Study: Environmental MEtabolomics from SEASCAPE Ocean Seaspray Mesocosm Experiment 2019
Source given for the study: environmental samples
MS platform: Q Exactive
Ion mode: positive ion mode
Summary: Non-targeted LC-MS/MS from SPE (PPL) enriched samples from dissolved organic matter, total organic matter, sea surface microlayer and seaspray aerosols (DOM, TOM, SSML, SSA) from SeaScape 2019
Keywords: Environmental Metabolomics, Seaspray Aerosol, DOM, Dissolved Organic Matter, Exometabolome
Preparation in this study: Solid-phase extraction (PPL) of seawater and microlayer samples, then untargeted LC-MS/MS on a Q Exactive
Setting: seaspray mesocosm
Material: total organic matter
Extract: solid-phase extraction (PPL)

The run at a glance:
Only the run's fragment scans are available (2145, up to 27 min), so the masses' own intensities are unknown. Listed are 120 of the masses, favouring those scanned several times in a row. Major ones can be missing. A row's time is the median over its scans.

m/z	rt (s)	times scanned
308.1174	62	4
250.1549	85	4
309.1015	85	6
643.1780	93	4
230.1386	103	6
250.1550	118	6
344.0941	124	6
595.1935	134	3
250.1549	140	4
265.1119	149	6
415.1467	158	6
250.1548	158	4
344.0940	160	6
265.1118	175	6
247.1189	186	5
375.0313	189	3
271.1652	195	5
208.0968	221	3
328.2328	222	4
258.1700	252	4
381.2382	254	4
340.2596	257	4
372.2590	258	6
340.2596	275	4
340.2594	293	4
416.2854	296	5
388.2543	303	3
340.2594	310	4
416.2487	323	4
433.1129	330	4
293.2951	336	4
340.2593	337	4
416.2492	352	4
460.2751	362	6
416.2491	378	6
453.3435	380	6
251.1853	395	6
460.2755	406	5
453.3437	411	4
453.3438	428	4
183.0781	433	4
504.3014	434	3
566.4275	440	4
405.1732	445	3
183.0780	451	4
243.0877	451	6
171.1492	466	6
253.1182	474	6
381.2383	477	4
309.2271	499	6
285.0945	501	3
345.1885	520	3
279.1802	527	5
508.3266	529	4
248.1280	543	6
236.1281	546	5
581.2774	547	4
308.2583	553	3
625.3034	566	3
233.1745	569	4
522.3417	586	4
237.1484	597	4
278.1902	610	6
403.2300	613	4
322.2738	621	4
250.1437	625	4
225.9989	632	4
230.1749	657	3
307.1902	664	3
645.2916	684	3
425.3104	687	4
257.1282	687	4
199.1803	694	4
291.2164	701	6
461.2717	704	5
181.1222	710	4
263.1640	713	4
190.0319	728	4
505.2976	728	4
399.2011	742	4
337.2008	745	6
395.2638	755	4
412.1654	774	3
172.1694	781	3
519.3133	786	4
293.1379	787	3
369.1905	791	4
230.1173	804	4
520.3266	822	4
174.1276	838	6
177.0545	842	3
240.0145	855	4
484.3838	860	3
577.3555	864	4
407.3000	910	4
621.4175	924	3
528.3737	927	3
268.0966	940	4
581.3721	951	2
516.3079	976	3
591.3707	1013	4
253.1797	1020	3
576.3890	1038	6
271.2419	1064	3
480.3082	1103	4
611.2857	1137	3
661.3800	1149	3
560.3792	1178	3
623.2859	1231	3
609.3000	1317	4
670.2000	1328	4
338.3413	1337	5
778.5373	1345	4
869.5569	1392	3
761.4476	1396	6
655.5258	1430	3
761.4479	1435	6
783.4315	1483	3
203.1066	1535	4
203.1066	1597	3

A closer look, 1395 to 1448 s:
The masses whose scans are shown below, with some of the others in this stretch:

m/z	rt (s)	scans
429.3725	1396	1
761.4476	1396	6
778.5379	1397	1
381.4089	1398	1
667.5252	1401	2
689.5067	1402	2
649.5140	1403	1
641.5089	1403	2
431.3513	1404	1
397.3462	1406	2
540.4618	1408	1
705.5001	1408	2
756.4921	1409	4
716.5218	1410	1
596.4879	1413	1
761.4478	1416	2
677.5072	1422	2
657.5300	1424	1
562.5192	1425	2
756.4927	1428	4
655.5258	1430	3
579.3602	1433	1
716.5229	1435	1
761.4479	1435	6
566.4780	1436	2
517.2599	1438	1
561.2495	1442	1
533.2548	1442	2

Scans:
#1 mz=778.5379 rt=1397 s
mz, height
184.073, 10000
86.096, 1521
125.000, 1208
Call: Ion C44H77NO8P+, likely [M+H]+ of C44H76NO8P; structure open. Likely class: Glycerophospholipids.
Peaks: 184.073 = C5H15NO4P+; 125.000 = C2H6O4P+; 86.096 = C5H12N+

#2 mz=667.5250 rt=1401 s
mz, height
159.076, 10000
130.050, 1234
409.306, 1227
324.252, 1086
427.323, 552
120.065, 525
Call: Ion C38H71N2O7+, likely [M+H]+ of C38H70N2O7; structure open. Likely class: Carboxylic acids and derivatives.
Structure candidates for C38H70N2O7 [M+H]+, most likely first: COC(=O)C(CO)NC(=O)CNC(=O)CC(CCCCCCCCCCCC(C)C)OC(=O)CCC=CCCCCCCCC(C)C (0.30); CC(C)CCCCCCCC=CCCC(=O)OC(CCCCCCCCCCCC(C)C)CC(=O)NCC(=O)NC(C(=O)O)C(C)O (in silico) (0.04); something else (0.66)
Peaks: 409.306 = C23H41N2O4+; 324.252 = C19H34NO3+; 159.076 = C6H11N2O3+; 130.050 = C5H8NO3+; 120.065 = C4H10NO3+

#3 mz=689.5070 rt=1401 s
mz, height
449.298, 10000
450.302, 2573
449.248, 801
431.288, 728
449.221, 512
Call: Appears at about the same time as scan 2, and together they fit one molecule, C38H70N2O7, as [M+H]+ there and [M+Na]+ here. The ion is then C38H70N2NaO7+.
Peaks: 449.298 = C23H42N2NaO5+; 431.288 = C23H40N2NaO4+

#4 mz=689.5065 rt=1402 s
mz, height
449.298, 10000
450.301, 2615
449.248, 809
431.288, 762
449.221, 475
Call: Appears at about the same time as scan 2, and together they fit one molecule, C38H70N2O7, as [M+H]+ there and [M+Na]+ here. That would make the ion C38H70N2NaO7+.
Peaks: 449.298 = C23H42N2NaO5+; 431.288 = C23H40N2NaO4+

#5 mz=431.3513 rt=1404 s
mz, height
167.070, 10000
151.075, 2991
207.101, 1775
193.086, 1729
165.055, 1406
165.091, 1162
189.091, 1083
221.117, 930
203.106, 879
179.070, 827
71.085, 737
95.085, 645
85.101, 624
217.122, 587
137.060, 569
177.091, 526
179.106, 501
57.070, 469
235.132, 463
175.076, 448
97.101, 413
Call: Ion formula C28H47O3+; adduct and structure open. Likely class: Prenol lipids.
Peaks: 235.132 = C14H19O3+ (C14H28 lost); 221.117 = C13H17O3+; 217.122 = C14H17O2+; 207.101 = C12H15O3+; 203.106 = C13H15O2+; 193.086 = C11H13O3+; 189.091 = C12H13O2+; 179.106 = C11H15O2+; 179.070 = C10H11O3+; 177.091 = C11H13O2+; 175.076 = C11H11O2+; 167.070 = C9H11O3+; 165.091 = C10H13O2+; 165.055 = C9H9O3+; 151.075 = C9H11O2+; 137.060 = C8H9O2+; 97.101 = C7H13+; 95.085 = C7H11+; 85.101 = C6H13+; 71.085 = C5H11+; 57.070 = C4H9+

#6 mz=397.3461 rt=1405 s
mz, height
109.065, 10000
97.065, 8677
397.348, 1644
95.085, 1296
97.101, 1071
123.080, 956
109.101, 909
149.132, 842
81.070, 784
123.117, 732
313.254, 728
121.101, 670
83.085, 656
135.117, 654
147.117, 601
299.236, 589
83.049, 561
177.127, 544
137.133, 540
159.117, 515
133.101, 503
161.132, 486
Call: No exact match. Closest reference: Brassicasterol, CC(C)C(C)C=CC(C)C1CCC2C3CC=C4CC(O)CCC4(C)C3CCC12C ([M+H]+ 399.3621), shifted by -2.0157 (-H2). So [M+H]+ of C28H44O. Most simply two fewer hydrogens (one more ring or double bond), position undetermined. Treat the relationship as a lead only.
Peaks: 397.348 = C28H45O+ (precursor); 177.127 = C12H17O+; 161.132 = C12H17+; 159.117 = C12H15+; 149.132 = C11H17+; 147.117 = C11H15+; 137.133 = C10H17+; 135.117 = C10H15+; 133.101 = C10H13+; 123.117 = C9H15+; 123.080 = C8H11O+; 121.101 = C9H13+; 109.065 = C7H9O+; 97.101 = C7H13+; 97.065 = C6H9O+; 95.085 = C7H11+; 83.085 = C6H11+; 83.049 = C5H7O+; 81.070 = C6H9+

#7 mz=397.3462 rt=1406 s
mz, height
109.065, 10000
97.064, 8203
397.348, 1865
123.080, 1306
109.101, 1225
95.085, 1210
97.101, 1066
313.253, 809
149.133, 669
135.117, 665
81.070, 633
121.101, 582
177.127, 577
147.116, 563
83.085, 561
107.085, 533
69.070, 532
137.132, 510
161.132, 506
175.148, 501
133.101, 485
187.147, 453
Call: Ion C28H45O+, likely [M+H]+ of C28H44O; structure open. Likely class: Steroids and steroid derivatives.
Peaks: 397.348 = C28H45O+ (precursor); 187.147 = C14H19+; 177.127 = C12H17O+; 175.148 = C13H19+; 161.132 = C12H17+; 149.133 = C11H17+; 147.116 = C11H15+; 137.132 = C10H17+; 135.117 = C10H15+; 133.101 = C10H13+; 123.080 = C8H11O+; 121.101 = C9H13+; 109.101 = C8H13+; 109.065 = C7H9O+; 107.085 = C8H11+; 97.101 = C7H13+; 97.064 = C6H9O+; 95.085 = C7H11+; 83.085 = C6H11+; 81.070 = C6H9+; 69.070 = C5H9+

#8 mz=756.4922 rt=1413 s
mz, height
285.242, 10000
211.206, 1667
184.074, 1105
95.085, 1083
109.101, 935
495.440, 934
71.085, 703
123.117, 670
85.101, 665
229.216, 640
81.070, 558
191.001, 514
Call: Probably SQDG 28:0, C37H70O12S, as [M+NH4]+.
Peaks: 495.440 = C31H59O4+; 285.242 = C17H33O3+; 229.216 = C14H29O2+; 211.206 = C14H27O+; 191.001 = C6H7O5S+; 123.117 = C9H15+; 109.101 = C8H13+; 95.085 = C7H11+; 85.101 = C6H13+; 81.070 = C6H9+; 71.085 = C5H11+

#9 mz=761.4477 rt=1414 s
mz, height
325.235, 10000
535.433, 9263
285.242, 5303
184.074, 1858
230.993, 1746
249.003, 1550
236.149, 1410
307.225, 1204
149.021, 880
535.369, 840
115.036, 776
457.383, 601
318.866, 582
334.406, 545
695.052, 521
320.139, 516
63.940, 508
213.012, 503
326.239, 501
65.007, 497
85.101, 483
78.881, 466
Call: A weak lead: SQDG 28:0, C37H70O12S, [M+Na]+.
Peaks: 535.433 = C31H60NaO5+; 457.383 = C29H54NaS+; 325.235 = C17H34NaO4+; 307.225 = C17H32NaO3+; 285.242 = C17H33O3+; 149.021 = C6H6NaO3+; 115.036 = C3H8NaO3+; 85.101 = C6H13+

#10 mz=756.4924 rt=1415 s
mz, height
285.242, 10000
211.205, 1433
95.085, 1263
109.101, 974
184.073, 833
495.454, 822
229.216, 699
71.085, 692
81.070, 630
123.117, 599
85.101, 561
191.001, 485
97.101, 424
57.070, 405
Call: Probably SQDG 28:0, C37H70O12S, as [M+NH4]+.
Peaks: 495.454 = C35H59O+; 285.242 = C17H33O3+; 229.216 = C14H29O2+; 211.205 = C14H27O+; 191.001 = C6H7O5S+; 123.117 = C9H15+; 109.101 = C8H13+; 97.101 = C7H13+; 95.085 = C7H11+; 85.101 = C6H13+; 81.070 = C6H9+; 71.085 = C5H11+; 57.070 = C4H9+

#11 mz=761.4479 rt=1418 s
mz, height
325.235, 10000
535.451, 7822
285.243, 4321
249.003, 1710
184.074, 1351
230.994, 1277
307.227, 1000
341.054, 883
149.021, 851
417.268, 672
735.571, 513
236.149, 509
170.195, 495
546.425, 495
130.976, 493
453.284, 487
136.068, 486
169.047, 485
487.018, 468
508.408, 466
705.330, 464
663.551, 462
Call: Ion C37H70NaO12S+, likely [M+Na]+ of C37H70O12S; structure open. Likely class: Glycerolipids. A better scan would help confirm this.
Peaks: 535.451 = C32H64NaO2S+; 341.054 = C11H17O10S+; 325.235 = C17H34NaO4+; 307.227 = C19H31O3+; 285.243 = C17H33O3+; 230.994 = C6H8NaO6S+; 169.047 = C6H10NaO4+; 149.021 = C6H6NaO3+

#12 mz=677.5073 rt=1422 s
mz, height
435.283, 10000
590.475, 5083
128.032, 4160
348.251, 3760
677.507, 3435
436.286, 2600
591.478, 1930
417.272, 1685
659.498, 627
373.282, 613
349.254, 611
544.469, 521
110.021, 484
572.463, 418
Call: Ion C37H70N2NaO7+, likely [M+Na]+ of C37H70N2O7; structure open. Likely class: Carboxylic acids and derivatives.
Structure candidates for C37H70N2O7 [M+Na]+, most likely first: CC(C)CCCCCCCCCCCC(=O)OC(CCCCCCCCCCCC(C)C)CC(=O)NCC(=O)NC(CO)C(=O)O (0.48); NAGlySer 15:0/17:0, CCCCCCCCCCCCCCC(=O)OC(CCCCCCCC)CCCCCCCC(=O)NCC(=O)NC(CO)C(=O)O (0.07); CCCC(C)CCCCCCCCCC(CC(=O)NCC(=O)NC(CO)C(=O)O)OC(=O)CCCCCCCCCCCC(C)C (0.05); something else (0.40)
Peaks: 677.507 = C37H70N2NaO7+ (precursor); 659.498 = C37H68N2NaO6+ (H2O lost); 590.475 = C34H65NNaO5+ (C3H5NO2 lost); 572.463 = C34H63NNaO4+ (C3H7NO3 lost); 544.469 = C33H63NNaO3+ (C4H7NO4 lost); 435.283 = C22H40N2NaO5+; 417.272 = C22H38N2NaO4+; 373.282 = C21H38N2NaO2+; 348.251 = C19H35NNaO3+; 128.032 = C3H7NNaO3+; 110.021 = C3H5NNaO2+

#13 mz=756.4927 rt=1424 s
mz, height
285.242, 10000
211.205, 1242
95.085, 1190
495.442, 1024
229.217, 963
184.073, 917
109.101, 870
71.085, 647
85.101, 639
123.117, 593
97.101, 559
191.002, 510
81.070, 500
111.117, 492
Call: Lipid: SQDG 14:0_14:0 (C37H70O12S, [M+NH4]+).
Peaks: 495.442 = C31H59O4+; 285.242 = C17H33O3+; 211.205 = C14H27O+; 123.117 = C9H15+; 111.117 = C8H15+; 109.101 = C8H13+; 97.101 = C7H13+; 95.085 = C7H11+; 85.101 = C6H13+; 81.070 = C6H9+; 71.085 = C5H11+

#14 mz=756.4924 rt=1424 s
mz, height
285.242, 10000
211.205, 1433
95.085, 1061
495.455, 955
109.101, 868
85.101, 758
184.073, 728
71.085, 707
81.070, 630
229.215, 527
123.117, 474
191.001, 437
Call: Probably SQDG 28:0, C37H70O12S, as [M+NH4]+.
Peaks: 495.455 = C35H59O+; 285.242 = C17H33O3+; 229.215 = C14H29O2+; 211.205 = C14H27O+; 191.001 = C6H7O5S+; 123.117 = C9H15+; 109.101 = C8H13+; 95.085 = C7H11+; 85.101 = C6H13+; 81.070 = C6H9+; 71.085 = C5H11+

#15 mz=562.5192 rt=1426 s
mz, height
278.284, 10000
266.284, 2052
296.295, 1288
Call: Ion C36H68NO3+, likely [M+H]+ of C36H67NO3; structure open. Likely class: Fatty Acyls.
Peaks: 296.295 = C19H38NO+; 278.284 = C19H36N+; 266.284 = C18H36N+

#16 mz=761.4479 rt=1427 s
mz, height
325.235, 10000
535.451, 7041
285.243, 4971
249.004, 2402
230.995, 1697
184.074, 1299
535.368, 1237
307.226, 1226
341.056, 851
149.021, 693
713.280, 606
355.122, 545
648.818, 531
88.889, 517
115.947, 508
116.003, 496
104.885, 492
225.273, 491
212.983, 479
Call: Ion C37H70NaO12S+, likely [M+Na]+ of C37H70O12S; structure open. Likely class: Glycerolipids. A better scan would help confirm this.
Peaks: 535.451 = C32H64NaO2S+; 355.122 = C13H23O11+; 325.235 = C17H34NaO4+; 307.226 = C19H31O3+; 285.243 = C17H33O3+; 249.004 = C6H10NaO7S+; 212.983 = C6H6NaO5S+; 149.021 = C6H6NaO3+

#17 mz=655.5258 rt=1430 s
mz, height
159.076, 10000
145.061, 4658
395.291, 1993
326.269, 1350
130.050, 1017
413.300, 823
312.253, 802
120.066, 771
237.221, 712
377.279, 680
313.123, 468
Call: Ion C37H71N2O7+, likely [M+H]+ of C37H70N2O7; structure open. Likely class: Carboxylic acids and derivatives.
Peaks: 413.300 = C22H41N2O5+; 395.291 = C22H39N2O4+; 326.269 = C19H36NO3+; 312.253 = C18H34NO3+; 237.221 = C16H29O+; 159.076 = C6H11N2O3+; 145.061 = C5H9N2O3+; 130.050 = C5H8NO3+; 120.066 = C4H10NO3+

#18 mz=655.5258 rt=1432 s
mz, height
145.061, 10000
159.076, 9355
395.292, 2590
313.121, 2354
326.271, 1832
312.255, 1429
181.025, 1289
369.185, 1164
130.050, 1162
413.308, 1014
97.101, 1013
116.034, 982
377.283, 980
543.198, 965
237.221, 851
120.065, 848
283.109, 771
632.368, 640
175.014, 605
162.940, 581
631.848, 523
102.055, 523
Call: Ion C37H71N2O7+, likely [M+H]+ of C37H70N2O7; structure open. Likely class: Carboxylic acids and derivatives.
Peaks: 326.271 = C22H34N2+•; 237.221 = C16H29O+; 181.025 = C7H5N2O4+; 159.076 = C6H11N2O3+; 145.061 = C5H9N2O3+; 130.050 = C5H8NO3+; 120.065 = C4H10NO3+; 116.034 = C4H6NO3+; 102.055 = C4H8NO2+; 97.101 = C7H13+

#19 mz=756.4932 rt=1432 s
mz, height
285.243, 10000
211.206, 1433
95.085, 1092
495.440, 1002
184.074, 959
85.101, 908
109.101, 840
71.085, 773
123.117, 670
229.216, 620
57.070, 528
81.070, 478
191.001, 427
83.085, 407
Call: Lipid: SQDG 14:0_14:0 (C37H70O12S, [M+NH4]+). Branching and the place of the chain on the backbone are not determined.
Peaks: 495.440 = C31H59O4+; 285.243 = C17H33O3+; 229.216 = C14H29O2+; 211.206 = C14H27O+; 191.001 = C6H7O5S+; 123.117 = C9H15+; 109.101 = C8H13+; 95.085 = C7H11+; 85.101 = C6H13+; 83.085 = C6H11+; 81.070 = C6H9+; 71.085 = C5H11+; 57.070 = C4H9+

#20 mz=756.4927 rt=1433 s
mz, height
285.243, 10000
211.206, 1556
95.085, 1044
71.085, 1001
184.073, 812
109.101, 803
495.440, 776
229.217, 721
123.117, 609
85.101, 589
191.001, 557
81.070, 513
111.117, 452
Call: Probably SQDG 28:0, C37H70O12S, as [M+NH4]+.
Peaks: 495.440 = C31H59O4+; 285.243 = C17H33O3+; 229.217 = C14H29O2+; 211.206 = C14H27O+; 191.001 = C6H7O5S+; 123.117 = C9H15+; 111.117 = C8H15+; 109.101 = C8H13+; 95.085 = C7H11+; 85.101 = C6H13+; 81.070 = C6H9+; 71.085 = C5H11+

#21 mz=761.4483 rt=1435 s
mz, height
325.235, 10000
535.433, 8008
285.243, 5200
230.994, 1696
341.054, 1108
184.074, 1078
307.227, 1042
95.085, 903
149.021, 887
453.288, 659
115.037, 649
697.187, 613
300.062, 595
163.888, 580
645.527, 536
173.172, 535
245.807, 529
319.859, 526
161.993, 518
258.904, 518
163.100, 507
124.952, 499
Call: A weak lead: SQDG 28:0, C37H70O12S, [M+Na]+.
Peaks: 535.433 = C31H60NaO5+; 453.288 = C22H45O7S+; 341.054 = C11H17O10S+; 325.235 = C17H34NaO4+; 307.227 = C19H31O3+; 285.243 = C17H33O3+; 230.994 = C6H8NaO6S+; 149.021 = C6H6NaO3+; 115.037 = C3H8NaO3+; 95.085 = C7H11+

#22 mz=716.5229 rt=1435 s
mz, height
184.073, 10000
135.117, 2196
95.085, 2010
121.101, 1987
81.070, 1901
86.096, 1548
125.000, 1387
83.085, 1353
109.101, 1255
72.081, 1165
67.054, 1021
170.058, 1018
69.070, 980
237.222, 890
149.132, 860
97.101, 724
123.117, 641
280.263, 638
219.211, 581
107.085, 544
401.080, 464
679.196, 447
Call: Ion formula C39H75NO8P+; adduct and structure open. Likely class: Glycerophospholipids.
Peaks: 280.263 = C18H34NO+; 237.222 = C16H29O+; 219.211 = C16H27+; 184.073 = C5H15NO4P+; 170.058 = C4H13NO4P+; 149.132 = C11H17+; 135.117 = C10H15+; 125.000 = C2H6O4P+; 123.117 = C9H15+; 121.101 = C9H13+; 109.101 = C8H13+; 107.085 = C8H11+; 97.101 = C7H13+; 95.085 = C7H11+; 86.096 = C5H12N+; 83.085 = C6H11+; 81.070 = C6H9+; 72.081 = C4H10N+; 69.070 = C5H9+; 67.054 = C5H7+

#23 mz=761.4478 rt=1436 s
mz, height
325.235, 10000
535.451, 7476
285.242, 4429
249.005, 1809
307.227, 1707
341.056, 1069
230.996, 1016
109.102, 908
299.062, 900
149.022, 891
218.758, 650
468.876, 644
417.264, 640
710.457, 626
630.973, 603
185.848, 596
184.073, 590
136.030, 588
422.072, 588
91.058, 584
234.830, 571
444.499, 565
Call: Ion C37H70NaO12S+, likely [M+Na]+ of C37H70O12S; structure open. Likely class: Glycerolipids. A better scan would help confirm this.
Peaks: 535.451 = C32H64NaO2S+; 325.235 = C17H34NaO4+; 307.227 = C19H31O3+; 285.242 = C17H33O3+; 249.005 = C8H9O7S+; 230.996 = C8H7O6S+; 149.022 = C6H6NaO3+; 91.058 = C4H11S+

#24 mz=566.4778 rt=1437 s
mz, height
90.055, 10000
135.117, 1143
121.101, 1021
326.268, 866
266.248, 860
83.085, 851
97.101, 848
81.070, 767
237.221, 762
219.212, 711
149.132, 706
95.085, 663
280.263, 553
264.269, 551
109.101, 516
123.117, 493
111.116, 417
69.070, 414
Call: Ion formula C34H64NO5+; adduct and structure open. Likely class: Carboxylic acids and derivatives.
Peaks: 326.268 = C19H36NO3+; 280.263 = C18H34NO+; 266.248 = C17H32NO+; 264.269 = C18H34N+; 237.221 = C16H29O+; 149.132 = C11H17+; 135.117 = C10H15+; 123.117 = C9H15+; 121.101 = C9H13+; 111.116 = C8H15+; 109.101 = C8H13+; 97.101 = C7H13+; 95.085 = C7H11+; 90.055 = C3H8NO2+; 83.085 = C6H11+; 81.070 = C6H9+; 69.070 = C5H9+

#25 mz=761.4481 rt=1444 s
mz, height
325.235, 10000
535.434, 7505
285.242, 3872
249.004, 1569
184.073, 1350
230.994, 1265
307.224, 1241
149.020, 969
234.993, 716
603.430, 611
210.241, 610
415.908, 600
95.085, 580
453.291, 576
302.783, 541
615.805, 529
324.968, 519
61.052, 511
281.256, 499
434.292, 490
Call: A weak lead: SQDG 28:0, C37H70O12S, [M+Na]+.
Peaks: 603.430 = C33H63O7S+ (C4H7NaO5 lost); 325.235 = C17H34NaO4+; 307.224 = C17H32NaO3+; 285.242 = C17H33O3+; 249.004 = C6H10NaO7S+; 230.994 = C6H8NaO6S+; 95.085 = C7H11+

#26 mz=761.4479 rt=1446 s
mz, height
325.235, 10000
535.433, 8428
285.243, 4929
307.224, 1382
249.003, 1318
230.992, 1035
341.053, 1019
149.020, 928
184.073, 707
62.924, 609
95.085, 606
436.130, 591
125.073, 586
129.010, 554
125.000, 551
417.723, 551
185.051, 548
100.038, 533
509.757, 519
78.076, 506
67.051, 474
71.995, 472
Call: A weak lead: SQDG 28:0, C37H70O12S, [M+Na]+.
Peaks: 535.433 = C31H60NaO5+; 341.053 = C11H17O10S+; 325.235 = C17H34NaO4+; 307.224 = C17H32NaO3+; 285.243 = C17H33O3+; 95.085 = C7H11+

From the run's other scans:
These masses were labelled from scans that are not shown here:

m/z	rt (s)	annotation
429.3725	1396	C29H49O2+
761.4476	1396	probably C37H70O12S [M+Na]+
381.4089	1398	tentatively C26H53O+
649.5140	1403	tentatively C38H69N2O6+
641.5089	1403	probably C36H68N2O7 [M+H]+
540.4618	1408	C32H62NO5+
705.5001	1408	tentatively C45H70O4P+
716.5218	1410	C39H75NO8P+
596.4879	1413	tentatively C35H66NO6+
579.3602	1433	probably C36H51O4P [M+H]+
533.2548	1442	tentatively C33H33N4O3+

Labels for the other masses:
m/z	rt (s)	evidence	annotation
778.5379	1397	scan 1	probably C44H76NO8P [M+H]+
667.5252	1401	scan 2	probably C38H70N2O7 [M+H]+
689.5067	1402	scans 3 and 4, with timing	probably [M+Na]+ of the molecule that gives 667.5252 (C38H70N2O7)
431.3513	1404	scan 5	C28H47O3+
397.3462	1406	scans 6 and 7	probably C28H44O [M+H]+
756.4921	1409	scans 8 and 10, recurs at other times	likely SQDG 28:0, C37H70O12S [M+NH4]+ (perhaps background, or a peak's tail)
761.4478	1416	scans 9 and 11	tentatively SQDG 28:0, C37H70O12S [M+Na]+
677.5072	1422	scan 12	probably C37H70N2O7 [M+Na]+
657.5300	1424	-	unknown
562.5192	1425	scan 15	probably C36H67NO3 [M+H]+
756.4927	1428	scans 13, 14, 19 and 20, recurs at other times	SQDG 14:0_14:0, C37H70O12S [M+NH4]+ (perhaps background, or a peak's tail)
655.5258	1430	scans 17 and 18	probably C37H70N2O7 [M+H]+
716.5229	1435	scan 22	C39H75NO8P+
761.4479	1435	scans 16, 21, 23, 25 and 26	tentatively SQDG 28:0, C37H70O12S [M+Na]+
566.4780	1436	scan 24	C34H64NO5+
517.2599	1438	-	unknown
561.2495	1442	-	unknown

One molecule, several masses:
- At 1401 s, 2 masses probably come from one molecule, C38H70N2O7: 667.5252 [M+H]+ and 689.5067 [M+Na]+.